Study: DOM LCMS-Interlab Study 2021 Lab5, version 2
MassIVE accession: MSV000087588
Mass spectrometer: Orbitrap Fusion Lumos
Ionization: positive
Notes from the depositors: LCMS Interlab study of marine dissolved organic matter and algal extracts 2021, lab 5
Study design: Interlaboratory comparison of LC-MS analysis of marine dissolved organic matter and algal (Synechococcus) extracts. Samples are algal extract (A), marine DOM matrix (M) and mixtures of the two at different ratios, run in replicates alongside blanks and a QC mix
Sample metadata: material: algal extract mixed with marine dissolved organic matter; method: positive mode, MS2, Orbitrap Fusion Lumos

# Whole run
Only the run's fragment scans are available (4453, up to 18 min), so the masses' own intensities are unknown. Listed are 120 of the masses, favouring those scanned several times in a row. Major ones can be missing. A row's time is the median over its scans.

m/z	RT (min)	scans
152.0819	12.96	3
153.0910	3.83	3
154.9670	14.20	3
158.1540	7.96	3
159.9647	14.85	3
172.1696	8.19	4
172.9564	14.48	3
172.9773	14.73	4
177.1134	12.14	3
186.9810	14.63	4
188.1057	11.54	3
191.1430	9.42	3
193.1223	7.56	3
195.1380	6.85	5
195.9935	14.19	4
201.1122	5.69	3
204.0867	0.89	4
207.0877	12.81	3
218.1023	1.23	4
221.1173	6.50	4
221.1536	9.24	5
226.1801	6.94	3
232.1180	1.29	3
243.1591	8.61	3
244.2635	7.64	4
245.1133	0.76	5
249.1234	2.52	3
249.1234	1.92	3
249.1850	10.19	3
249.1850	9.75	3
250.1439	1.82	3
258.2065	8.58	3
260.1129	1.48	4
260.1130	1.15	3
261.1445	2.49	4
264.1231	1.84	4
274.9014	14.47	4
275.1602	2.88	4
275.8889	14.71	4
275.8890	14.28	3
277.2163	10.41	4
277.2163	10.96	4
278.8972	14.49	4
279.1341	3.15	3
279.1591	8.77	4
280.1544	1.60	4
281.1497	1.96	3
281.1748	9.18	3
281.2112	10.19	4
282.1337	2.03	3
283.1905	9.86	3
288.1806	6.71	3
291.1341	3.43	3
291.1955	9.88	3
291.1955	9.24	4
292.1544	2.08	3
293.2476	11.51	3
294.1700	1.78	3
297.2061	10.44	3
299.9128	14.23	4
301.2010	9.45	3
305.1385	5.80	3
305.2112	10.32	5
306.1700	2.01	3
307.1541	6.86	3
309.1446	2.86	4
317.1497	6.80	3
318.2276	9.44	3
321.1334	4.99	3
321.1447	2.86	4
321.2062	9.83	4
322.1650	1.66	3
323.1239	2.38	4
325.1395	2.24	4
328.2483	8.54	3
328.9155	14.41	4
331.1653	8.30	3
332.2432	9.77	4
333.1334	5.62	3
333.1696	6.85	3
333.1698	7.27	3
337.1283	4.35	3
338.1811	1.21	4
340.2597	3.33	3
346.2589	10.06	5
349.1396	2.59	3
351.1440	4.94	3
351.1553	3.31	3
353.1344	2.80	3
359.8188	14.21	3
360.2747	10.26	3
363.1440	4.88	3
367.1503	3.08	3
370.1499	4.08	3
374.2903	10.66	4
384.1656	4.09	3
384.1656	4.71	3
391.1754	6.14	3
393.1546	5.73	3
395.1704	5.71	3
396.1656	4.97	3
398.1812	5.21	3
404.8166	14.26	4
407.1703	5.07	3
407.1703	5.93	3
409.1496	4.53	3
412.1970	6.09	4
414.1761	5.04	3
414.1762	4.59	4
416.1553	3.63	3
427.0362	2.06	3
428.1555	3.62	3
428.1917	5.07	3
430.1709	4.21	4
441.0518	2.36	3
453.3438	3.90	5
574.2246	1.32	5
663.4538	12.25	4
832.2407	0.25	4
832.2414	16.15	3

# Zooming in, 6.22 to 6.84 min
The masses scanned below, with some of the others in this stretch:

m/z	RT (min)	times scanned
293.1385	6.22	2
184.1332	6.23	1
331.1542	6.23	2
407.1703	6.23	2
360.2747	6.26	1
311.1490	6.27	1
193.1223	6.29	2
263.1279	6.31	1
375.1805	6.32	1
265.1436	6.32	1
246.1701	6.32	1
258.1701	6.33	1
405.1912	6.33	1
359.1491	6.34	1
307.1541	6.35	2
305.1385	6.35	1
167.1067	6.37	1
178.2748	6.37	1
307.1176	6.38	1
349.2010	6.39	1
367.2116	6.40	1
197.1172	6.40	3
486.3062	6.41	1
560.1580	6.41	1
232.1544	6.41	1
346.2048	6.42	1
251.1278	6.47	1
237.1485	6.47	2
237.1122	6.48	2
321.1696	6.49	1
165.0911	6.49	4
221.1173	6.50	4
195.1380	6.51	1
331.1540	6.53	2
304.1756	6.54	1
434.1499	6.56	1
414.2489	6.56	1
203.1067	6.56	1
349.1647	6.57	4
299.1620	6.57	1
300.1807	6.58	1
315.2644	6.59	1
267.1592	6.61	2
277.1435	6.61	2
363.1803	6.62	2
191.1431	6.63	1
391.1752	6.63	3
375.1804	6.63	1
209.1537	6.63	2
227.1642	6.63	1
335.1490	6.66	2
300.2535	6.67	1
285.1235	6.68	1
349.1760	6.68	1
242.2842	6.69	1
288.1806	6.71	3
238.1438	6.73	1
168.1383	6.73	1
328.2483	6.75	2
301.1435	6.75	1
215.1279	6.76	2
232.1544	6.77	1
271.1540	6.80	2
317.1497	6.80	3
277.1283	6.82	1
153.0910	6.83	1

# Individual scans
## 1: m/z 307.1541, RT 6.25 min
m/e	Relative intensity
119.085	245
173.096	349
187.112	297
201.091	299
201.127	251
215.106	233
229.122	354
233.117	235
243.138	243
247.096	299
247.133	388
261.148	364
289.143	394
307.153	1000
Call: Ion formula C17H23O5+; adduct and structure open.
Assigned peaks:
- 119.085 = C9H11+
- 173.096 = C12H13O+
- 187.112 = C13H15O+
- 201.091 = C13H13O2+
- 201.127 = C14H17O+
- 215.106 = C14H15O2+ (loss of C3H8O3)
- 229.122 = C15H17O2+ (loss of C2H6O3)
- 233.117 = C14H17O3+ (loss of C3H6O2)
- 243.138 = C16H19O2+ (loss of CH2O2 + H2O)
- 247.096 = C14H15O4+ (loss of C3H8O)
- 247.133 = C15H19O3+ (loss of C2H4O2)
- 261.148 = C16H21O3+ (loss of CH2O2)
- 289.143 = C17H21O4+ (loss of H2O)
- 307.153 = C17H23O5+ (precursor)

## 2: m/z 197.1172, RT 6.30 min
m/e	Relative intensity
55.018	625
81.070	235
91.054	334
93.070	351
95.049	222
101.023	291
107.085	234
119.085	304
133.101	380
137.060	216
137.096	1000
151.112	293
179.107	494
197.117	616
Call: Ion formula C11H17O3+; adduct and structure open.
Assigned peaks:
- 55.018 = C3H3O+
- 81.070 = C6H9+
- 91.054 = C7H7+
- 93.070 = C7H9+
- 95.049 = C6H7O+
- 101.023 = C4H5O3+ (loss of C7H12)
- 107.085 = C8H11+ (loss of C3H6O3)
- 119.085 = C9H11+ (loss of C2H6O3)
- 133.101 = C10H13+ (loss of CH2O2 + H2O)
- 137.060 = C8H9O2+ (loss of C3H8O)
- 137.096 = C9H13O+ (loss of C2H4O2)
- 151.112 = C10H15O+ (loss of CH2O2)
- 179.107 = C11H15O2+ (loss of H2O)
- 197.117 = C11H17O3+ (precursor)

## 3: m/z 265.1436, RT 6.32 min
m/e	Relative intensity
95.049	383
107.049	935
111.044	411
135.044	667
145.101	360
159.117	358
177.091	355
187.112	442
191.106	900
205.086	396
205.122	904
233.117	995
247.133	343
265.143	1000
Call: Ion formula C15H21O4+; adduct and structure open.
Assigned peaks:
- 95.049 = C6H7O+
- 107.049 = C7H7O+
- 111.044 = C6H7O2+
- 135.044 = C8H7O2+
- 145.101 = C11H13+
- 159.117 = C12H15+
- 177.091 = C11H13O2+ (loss of C4H8O2)
- 187.112 = C13H15O+ (loss of C2H6O3)
- 191.106 = C12H15O2+ (loss of C3H6O2)
- 205.086 = C12H13O3+ (loss of C3H8O)
- 205.122 = C13H17O2+ (loss of C2H4O2)
- 233.117 = C14H17O3+ (loss of CH4O)
- 247.133 = C15H19O3+ (loss of H2O)
- 265.143 = C15H21O4+ (precursor)

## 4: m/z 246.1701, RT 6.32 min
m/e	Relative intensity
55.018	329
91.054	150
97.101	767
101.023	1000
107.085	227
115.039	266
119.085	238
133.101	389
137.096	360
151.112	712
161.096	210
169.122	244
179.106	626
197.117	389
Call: Ion formula C12H24NO4+; adduct and structure open.
Assigned peaks:
- 55.018 = C3H3O+
- 91.054 = C7H7+
- 97.101 = C7H13+
- 101.023 = C4H5O3+
- 107.085 = C8H11+
- 115.039 = C5H7O3+
- 119.085 = C9H11+
- 133.101 = C10H13+
- 137.096 = C9H13O+
- 151.112 = C10H15O+
- 161.096 = C11H13O+
- 169.122 = C10H17O2+ (loss of C2H7NO2)
- 179.106 = C11H15O2+
- 197.117 = C11H17O3+

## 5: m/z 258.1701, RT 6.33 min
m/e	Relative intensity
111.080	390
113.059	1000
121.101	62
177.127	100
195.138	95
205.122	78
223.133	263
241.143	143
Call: Ion formula C13H24NO4+; adduct and structure open. Likely class: Lactones.
Assigned peaks:
- 111.080 = C7H11O+
- 113.059 = C6H9O2+
- 121.101 = C9H13+
- 177.127 = C12H17O+
- 195.138 = C12H19O2+ (loss of CH5NO2)
- 205.122 = C13H17O2+ (loss of 2 H2O + NH3)
- 223.133 = C13H19O3+ (loss of H2O + NH3)
- 241.143 = C13H21O4+ (loss of NH3)

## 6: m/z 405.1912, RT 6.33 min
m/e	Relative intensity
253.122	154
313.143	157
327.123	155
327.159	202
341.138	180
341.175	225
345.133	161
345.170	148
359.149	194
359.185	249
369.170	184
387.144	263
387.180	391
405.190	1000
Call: C22H29O7+; most likely C22H28O7 as [M+H]+. No structure assigned. Likely class: Prenol lipids.
Assigned peaks:
- 253.122 = C17H17O2+
- 313.143 = C19H21O4+ (loss of C3H8O3)
- 327.123 = C19H19O5+
- 327.159 = C20H23O4+ (loss of C2H6O3)
- 341.138 = C20H21O5+
- 341.175 = C21H25O4+ (loss of CH2O2 + H2O)
- 345.133 = C19H21O6+ (loss of C3H8O)
- 345.170 = C20H25O5+ (loss of C2H4O2)
- 359.149 = C20H23O6+ (loss of C2H6O)
- 359.185 = C21H27O5+ (loss of CH2O2)
- 369.170 = C22H25O5+ (loss of 2 H2O)
- 387.180 = C22H27O6+ (loss of H2O)
- 405.190 = C22H29O7+ (precursor)

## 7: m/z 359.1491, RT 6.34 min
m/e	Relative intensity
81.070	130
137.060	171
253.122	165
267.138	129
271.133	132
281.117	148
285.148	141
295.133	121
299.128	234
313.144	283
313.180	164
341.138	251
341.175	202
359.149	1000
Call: Ion formula C20H23O6+; adduct and structure open.
Assigned peaks:
- 81.070 = C6H9+
- 137.060 = C8H9O2+
- 253.122 = C17H17O2+
- 267.138 = C18H19O2+ (loss of C2H4O4)
- 271.133 = C17H19O3+ (loss of C3H4O3)
- 281.117 = C18H17O3+ (loss of C2H6O3)
- 285.148 = C18H21O3+ (loss of C2H2O3)
- 295.133 = C19H19O3+ (loss of CH2O2 + H2O)
- 299.128 = C18H19O4+ (loss of C2H4O2)
- 313.144 = C19H21O4+ (loss of CH2O2)
- 341.138 = C20H21O5+ (loss of H2O)
- 359.149 = C20H23O6+ (precursor)

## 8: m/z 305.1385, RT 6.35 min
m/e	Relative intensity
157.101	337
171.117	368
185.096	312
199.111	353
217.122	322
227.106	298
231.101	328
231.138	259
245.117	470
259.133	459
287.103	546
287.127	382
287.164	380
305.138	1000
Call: Ion formula C17H21O5+; adduct and structure open.
Assigned peaks:
- 157.101 = C12H13+
- 171.117 = C13H15+
- 185.096 = C13H13O+
- 199.111 = C14H15O+
- 217.122 = C14H17O2+ (loss of C3H4O3)
- 227.106 = C15H15O2+ (loss of C2H6O3)
- 231.101 = C14H15O3+ (loss of C3H6O2)
- 231.138 = C15H19O2+ (loss of C2H2O3)
- 245.117 = C15H17O3+ (loss of C2H4O2)
- 259.133 = C16H19O3+ (loss of CH2O2)
- 287.127 = C17H19O4+ (loss of H2O)
- 305.138 = C17H21O5+ (precursor)

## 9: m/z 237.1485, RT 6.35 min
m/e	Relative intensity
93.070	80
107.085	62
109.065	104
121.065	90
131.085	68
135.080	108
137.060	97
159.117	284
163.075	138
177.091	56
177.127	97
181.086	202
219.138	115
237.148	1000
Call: C14H21O3+; most likely C14H20O3 as [M+H]+. No structure assigned.
Assigned peaks:
- 93.070 = C7H9+
- 107.085 = C8H11+
- 109.065 = C7H9O+
- 121.065 = C8H9O+
- 131.085 = C10H11+
- 135.080 = C9H11O+
- 137.060 = C8H9O2+
- 159.117 = C12H15+ (loss of C2H6O3)
- 163.075 = C10H11O2+ (loss of C4H10O)
- 177.091 = C11H13O2+ (loss of C3H8O)
- 177.127 = C12H17O+ (loss of C2H4O2)
- 181.086 = C10H13O3+ (loss of C4H8)
- 219.138 = C14H19O2+ (loss of H2O)
- 237.148 = C14H21O3+ (precursor)

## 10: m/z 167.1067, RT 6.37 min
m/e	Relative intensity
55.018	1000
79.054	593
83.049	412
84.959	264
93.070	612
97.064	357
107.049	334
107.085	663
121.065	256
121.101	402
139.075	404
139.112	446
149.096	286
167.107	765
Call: Ion formula C10H15O2+; adduct and structure open.
Assigned peaks:
- 55.018 = C3H3O+
- 79.054 = C6H7+ (loss of C4H8O2)
- 83.049 = C5H7O+ (loss of C5H8O)
- 93.070 = C7H9+ (loss of C3H6O2)
- 97.064 = C6H9O+ (loss of C4H6O)
- 107.049 = C7H7O+ (loss of C3H8O)
- 107.085 = C8H11+ (loss of C2H4O2)
- 121.065 = C8H9O+ (loss of C2H6O)
- 121.101 = C9H13+ (loss of CH2O2)
- 139.075 = C8H11O2+ (loss of C2H4)
- 139.112 = C9H15O+ (loss of CO)
- 149.096 = C10H13O+ (loss of H2O)
- 167.107 = C10H15O2+ (precursor)

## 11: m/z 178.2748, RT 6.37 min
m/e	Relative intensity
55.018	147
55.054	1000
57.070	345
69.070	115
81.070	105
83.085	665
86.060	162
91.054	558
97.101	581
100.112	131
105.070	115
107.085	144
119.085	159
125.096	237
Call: No confident match or formula.

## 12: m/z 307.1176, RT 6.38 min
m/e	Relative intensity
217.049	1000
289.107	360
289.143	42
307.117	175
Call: C16H19O6+; most likely C16H18O6 as [M+H]+. No structure assigned.
Assigned peaks:
- 217.049 = C12H9O4+ (loss of C4H10O2)
- 289.107 = C16H17O5+ (loss of H2O)
- 307.117 = C16H19O6+ (precursor)

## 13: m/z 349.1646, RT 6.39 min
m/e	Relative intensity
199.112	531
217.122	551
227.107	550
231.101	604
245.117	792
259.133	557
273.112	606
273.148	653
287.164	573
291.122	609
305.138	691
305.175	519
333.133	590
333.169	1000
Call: Ion formula C19H25O6+; adduct and structure open.
Assigned peaks:
- 199.112 = C14H15O+
- 217.122 = C14H17O2+
- 227.107 = C15H15O2+
- 231.101 = C14H15O3+
- 245.117 = C15H17O3+
- 259.133 = C16H19O3+ (loss of C3H6O3)
- 273.112 = C16H17O4+ (loss of C3H8O2)
- 273.148 = C17H21O3+ (loss of C2H4O3)
- 287.164 = C18H23O3+ (loss of CH2O3)
- 291.122 = C16H19O5+ (loss of C3H6O)
- 305.138 = C17H21O5+ (loss of C2H4O)
- 305.175 = C18H25O4+ (loss of CO2)
- 333.133 = C18H21O6+ (loss of CH4)

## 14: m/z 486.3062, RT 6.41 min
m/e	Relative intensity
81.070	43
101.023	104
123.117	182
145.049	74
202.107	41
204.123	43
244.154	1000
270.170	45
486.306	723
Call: Tentative composition C25H44NO8+.
Assigned peaks:
- 81.070 = C6H9+
- 101.023 = C4H5O3+
- 123.117 = C9H15+
- 145.049 = C6H9O4+
- 202.107 = C9H16NO4+
- 204.123 = C9H18NO4+
- 244.154 = C12H22NO4+
- 270.170 = C14H24NO4+
- 486.306 = C25H44NO8+ (precursor)
Ranked candidates for C25H43NO8 [M+H]+:
- CC(C)OC(=O)CCC(=O)OCCN1C(C)(C)CC(OC(=O)CCC(=O)OC(C)C)CC1(C)C (in silico), p=0.11
- something else, p=0.89

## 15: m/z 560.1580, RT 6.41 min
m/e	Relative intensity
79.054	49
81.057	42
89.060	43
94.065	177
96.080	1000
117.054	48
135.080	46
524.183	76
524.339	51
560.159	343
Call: Ranked ion formulas (unconfirmed): C27H30NO10S+ 0.12. Small ions: 96.080 C6H10N+, 94.065 C6H8N+.

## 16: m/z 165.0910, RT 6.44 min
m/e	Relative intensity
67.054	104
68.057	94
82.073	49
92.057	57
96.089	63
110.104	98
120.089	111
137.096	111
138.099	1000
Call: Tentative composition C10H13O2+. Much of the strong signal is not assigned to this ion.

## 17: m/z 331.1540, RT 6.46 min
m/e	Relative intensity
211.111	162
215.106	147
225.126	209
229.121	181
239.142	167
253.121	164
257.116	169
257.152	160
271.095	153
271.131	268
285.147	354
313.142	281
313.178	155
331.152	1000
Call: Ion formula C19H23O5+; adduct and structure open.
Assigned peaks:
- 211.111 = C15H15O+
- 215.106 = C14H15O2+
- 225.126 = C16H17O+
- 229.121 = C15H17O2+
- 239.142 = C17H19O+ (loss of C2H4O4)
- 253.121 = C17H17O2+ (loss of C2H6O3)
- 331.152 = C19H23O5+ (precursor)

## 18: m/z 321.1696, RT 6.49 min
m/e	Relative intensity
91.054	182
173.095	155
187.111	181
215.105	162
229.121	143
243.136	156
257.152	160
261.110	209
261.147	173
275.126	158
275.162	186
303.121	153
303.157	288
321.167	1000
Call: C18H25O5+; most likely C18H24O5 as [M+H]+. No structure assigned.
Assigned peaks:
- 91.054 = C7H7+
- 173.095 = C12H13O+
- 187.111 = C13H15O+
- 215.105 = C14H15O2+
- 321.167 = C18H25O5+ (precursor)

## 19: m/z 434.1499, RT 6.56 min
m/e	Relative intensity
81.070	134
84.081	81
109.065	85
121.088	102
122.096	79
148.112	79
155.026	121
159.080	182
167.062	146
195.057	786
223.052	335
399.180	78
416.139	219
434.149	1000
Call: Ranked ion formulas (unconfirmed): C20H30Cl2NO5+ 0.18. Losses from the precursor: H2O to 416.139. Small ions: 148.112 C10H14N+, 122.096 C8H12N+, 109.065 C7H9O+, 84.081 C5H10N+, 81.070 C6H9+.

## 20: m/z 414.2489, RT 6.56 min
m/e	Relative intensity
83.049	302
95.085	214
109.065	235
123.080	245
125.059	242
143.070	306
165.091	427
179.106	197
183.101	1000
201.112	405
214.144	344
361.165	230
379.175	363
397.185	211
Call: C21H36NO7+; most likely C21H35NO7 as [M+H]+. No structure assigned.
Assigned peaks:
- 83.049 = C5H7O+
- 95.085 = C7H11+
- 109.065 = C7H9O+
- 123.080 = C8H11O+
- 125.059 = C7H9O2+
- 143.070 = C7H11O3+
- 165.091 = C10H13O2+
- 179.106 = C11H15O2+
- 183.101 = C10H15O3+
- 201.112 = C10H17O4+
- 214.144 = C11H20NO3+

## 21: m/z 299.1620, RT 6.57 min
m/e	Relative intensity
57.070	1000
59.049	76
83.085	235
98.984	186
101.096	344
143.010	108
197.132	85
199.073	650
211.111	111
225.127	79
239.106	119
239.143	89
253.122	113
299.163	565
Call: [M+H]+ of C12H27O6P; best candidate, uncertain: Bis(2-butoxyethyl) hydrogen phosphate, CCCCOCCOP(=O)(O)OCCOCCCC. Likely class: Organic phosphoric acids and derivatives.
Assigned peaks:
- 57.070 = C4H9+
- 59.049 = C3H7O+
- 83.085 = C6H11+
- 98.984 = H4O4P+
- 101.096 = C6H13O+
- 143.010 = C2H8O5P+
- 199.073 = C6H16O5P+
- 299.163 = C12H28O6P+ (precursor)
Ranked candidates for C12H27O6P [M+H]+:
- Bis(2-butoxyethyl) hydrogen phosphate, CCCCOCCOP(=O)(O)OCCOCCCC, p=0.56
- bis[2-(2-methylpropoxy)ethyl] hydrogen phosphate, CC(C)COCCOP(=O)(O)OCCOCC(C)C, p=0.04
- something else, p=0.40

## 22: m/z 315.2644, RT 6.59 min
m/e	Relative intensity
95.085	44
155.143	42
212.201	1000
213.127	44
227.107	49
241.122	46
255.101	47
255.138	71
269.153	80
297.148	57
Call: [M+H]+ of C17H34N2O3; best candidate, uncertain: 2-[3-(decanoylamino)propyl-dimethylazaniumyl]acetate, CCCCCCCCCC(=O)NCCC[N+](C)(C)CC(=O)[O-].
Assigned peaks:
- 95.085 = C7H11+
- 155.143 = C10H19O+
- 212.201 = C13H26NO+
Ranked candidates for C17H34N2O3 [M+H]+:
- 2-[3-(decanoylamino)propyl-dimethylazaniumyl]acetate, CCCCCCCCCC(=O)NCCC[N+](C)(C)CC(=O)[O-], p=0.68
- something else, p=0.32

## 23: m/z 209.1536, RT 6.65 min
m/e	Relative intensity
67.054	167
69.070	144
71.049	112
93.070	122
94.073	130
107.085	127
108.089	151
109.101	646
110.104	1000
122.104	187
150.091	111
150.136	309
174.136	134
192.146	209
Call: Tentative composition C13H21O2+. Much of the strong signal is not assigned to this ion.

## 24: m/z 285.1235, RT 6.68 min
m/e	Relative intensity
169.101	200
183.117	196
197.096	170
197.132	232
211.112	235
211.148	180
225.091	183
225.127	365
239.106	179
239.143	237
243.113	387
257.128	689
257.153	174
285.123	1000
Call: Ranked ion formulas (unconfirmed): C16H17N2O3+ 0.55. Top candidate: [M+H]+ of C16H16N2O3. Under C16H17N2O3+: peaks explained: 257.128 C15H17N2O2+, 243.113 C14H15N2O2+, 225.091 C15H13O2+, 211.112 C15H15O+, 197.132 C15H17+, 197.096 C14H13O+, 183.117 C14H15+, 169.101 C13H13+. Losses from the precursor: CO to 257.128, C2H2O to 243.113.

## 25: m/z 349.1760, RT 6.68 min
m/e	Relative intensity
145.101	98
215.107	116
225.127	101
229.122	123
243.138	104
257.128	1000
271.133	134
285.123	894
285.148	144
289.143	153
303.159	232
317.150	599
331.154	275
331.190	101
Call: C18H25N2O5+; most likely C18H24N2O5 as [M+H]+. No structure assigned.
Assigned peaks:
- 145.101 = C11H13+
- 215.107 = C14H15O2+
- 225.127 = C16H17O+
- 229.122 = C15H17O2+
- 243.138 = C16H19O2+
- 257.128 = C15H17N2O2+ (loss of C3H8O3)
- 271.133 = C17H19O3+ (loss of CH6N2O2)
- 285.123 = C16H17N2O3+
- 289.143 = C17H21O4+ (loss of CH4N2O)
- 317.150 = C17H21N2O4+ (loss of CH4O)

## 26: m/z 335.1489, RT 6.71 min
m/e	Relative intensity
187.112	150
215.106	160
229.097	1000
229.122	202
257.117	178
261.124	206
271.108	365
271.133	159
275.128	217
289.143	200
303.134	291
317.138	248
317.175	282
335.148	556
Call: Tentative composition C18H23O6+.
Assigned peaks:
- 187.112 = C13H15O+
- 215.106 = C14H15O2+
- 229.122 = C15H17O2+
- 257.117 = C16H17O3+ (loss of C2H6O3)
- 271.133 = C17H19O3+ (loss of CH2O2 + H2O)
- 275.128 = C16H19O4+ (loss of C2H4O2)
- 289.143 = C17H21O4+ (loss of CH2O2)
- 317.138 = C18H21O5+ (loss of H2O)
- 335.148 = C18H23O6+ (precursor)

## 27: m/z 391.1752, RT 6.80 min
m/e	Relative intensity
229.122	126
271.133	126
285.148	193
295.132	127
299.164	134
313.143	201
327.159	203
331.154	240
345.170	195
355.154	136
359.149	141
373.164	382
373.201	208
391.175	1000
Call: C21H27O7+; most likely C21H26O7 as [M+H]+. No structure assigned.
Assigned peaks:
- 229.122 = C15H17O2+
- 271.133 = C17H19O3+
- 285.148 = C18H21O3+
- 295.132 = C19H19O3+
- 299.164 = C19H23O3+ (loss of C2H4O4)
- 313.143 = C19H21O4+ (loss of C2H6O3)
- 327.159 = C20H23O4+ (loss of CH2O2 + H2O)
- 331.154 = C19H23O5+ (loss of C2H4O2)
- 345.170 = C20H25O5+ (loss of CH2O2)
- 355.154 = C21H23O5+ (loss of 2 H2O)
- 373.164 = C21H25O6+ (loss of H2O)
- 391.175 = C21H27O7+ (precursor)

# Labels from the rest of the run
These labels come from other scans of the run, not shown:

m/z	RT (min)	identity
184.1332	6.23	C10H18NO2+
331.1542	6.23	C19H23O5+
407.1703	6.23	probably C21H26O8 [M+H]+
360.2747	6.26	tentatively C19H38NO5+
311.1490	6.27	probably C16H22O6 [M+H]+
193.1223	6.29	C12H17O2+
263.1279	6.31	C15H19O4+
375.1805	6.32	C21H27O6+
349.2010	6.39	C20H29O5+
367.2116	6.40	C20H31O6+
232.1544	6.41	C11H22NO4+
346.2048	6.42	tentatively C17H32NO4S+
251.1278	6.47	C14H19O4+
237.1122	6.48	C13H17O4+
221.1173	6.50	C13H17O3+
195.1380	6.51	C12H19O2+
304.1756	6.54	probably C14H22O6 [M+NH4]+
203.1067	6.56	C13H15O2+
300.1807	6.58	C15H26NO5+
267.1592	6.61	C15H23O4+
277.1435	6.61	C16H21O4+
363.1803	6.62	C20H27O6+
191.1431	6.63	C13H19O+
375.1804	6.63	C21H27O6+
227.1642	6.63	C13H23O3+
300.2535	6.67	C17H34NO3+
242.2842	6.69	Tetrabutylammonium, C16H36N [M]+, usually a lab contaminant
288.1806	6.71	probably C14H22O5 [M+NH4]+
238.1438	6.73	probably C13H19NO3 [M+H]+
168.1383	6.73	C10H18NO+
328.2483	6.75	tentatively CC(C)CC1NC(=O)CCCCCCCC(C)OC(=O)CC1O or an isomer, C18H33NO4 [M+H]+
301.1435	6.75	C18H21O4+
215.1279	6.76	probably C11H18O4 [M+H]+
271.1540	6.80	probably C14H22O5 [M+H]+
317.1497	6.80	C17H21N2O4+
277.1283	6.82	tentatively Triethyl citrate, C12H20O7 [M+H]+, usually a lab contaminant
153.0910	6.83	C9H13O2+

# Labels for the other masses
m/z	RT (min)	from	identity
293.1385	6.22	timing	probably [M+H-H2O]+ of the molecule that gives 311.1490 (C16H22O6)
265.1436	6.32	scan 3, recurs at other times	C15H21O4+ (perhaps background, or a peak's tail)
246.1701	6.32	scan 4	C12H24NO4+
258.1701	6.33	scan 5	C13H24NO4+
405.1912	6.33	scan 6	probably C22H28O7 [M+H]+
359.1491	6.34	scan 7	C20H23O6+
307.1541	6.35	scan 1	C17H23O5+
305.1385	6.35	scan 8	C17H21O5+
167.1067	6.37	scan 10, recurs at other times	C10H15O2+ (perhaps background, or a peak's tail)
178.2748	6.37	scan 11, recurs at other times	no label (perhaps background, or a peak's tail)
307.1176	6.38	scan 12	probably C16H18O6 [M+H]+
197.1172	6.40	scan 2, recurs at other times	C11H17O3+ (perhaps background, or a peak's tail)
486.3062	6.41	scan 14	tentatively C25H44NO8+
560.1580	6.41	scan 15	no label
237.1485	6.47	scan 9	probably C14H20O3 [M+H]+
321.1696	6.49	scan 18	probably C18H24O5 [M+H]+
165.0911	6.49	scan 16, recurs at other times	tentatively C10H13O2+ (the spectrum may be mixed) (perhaps background, or a peak's tail)
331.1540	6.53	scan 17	C19H23O5+
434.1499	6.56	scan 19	no label
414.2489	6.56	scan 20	probably C21H35NO7 [M+H]+
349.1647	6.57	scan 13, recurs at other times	C19H25O6+ (perhaps background, or a peak's tail)
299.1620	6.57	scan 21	tentatively Bis(2-butoxyethyl) hydrogen phosphate, C12H27O6P [M+H]+, usually a lab contaminant
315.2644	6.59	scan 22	tentatively 2-[3-(decanoylamino)propyl-dimethylazaniumyl]acetate, C17H34N2O3 [M+H]+, usually a lab contaminant
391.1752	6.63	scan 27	probably C21H26O7 [M+H]+
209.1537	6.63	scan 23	tentatively C13H21O2+ (the spectrum may be mixed)
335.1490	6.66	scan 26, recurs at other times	tentatively C18H23O6+ (perhaps background, or a peak's tail)
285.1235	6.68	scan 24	no label
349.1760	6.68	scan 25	probably C18H24N2O5 [M+H]+
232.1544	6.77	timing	probably [M+NH4]+ of the molecule that gives 215.1279 (C11H18O4)

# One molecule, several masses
- At 6.27 min, 2 masses probably come from one molecule, C16H22O6: 311.1490 [M+H]+ and 293.1385 [M+H-H2O]+.
- At 6.76 min, 2 masses probably come from one molecule, C11H18O4: 215.1279 [M+H]+ and 232.1544 [M+NH4]+.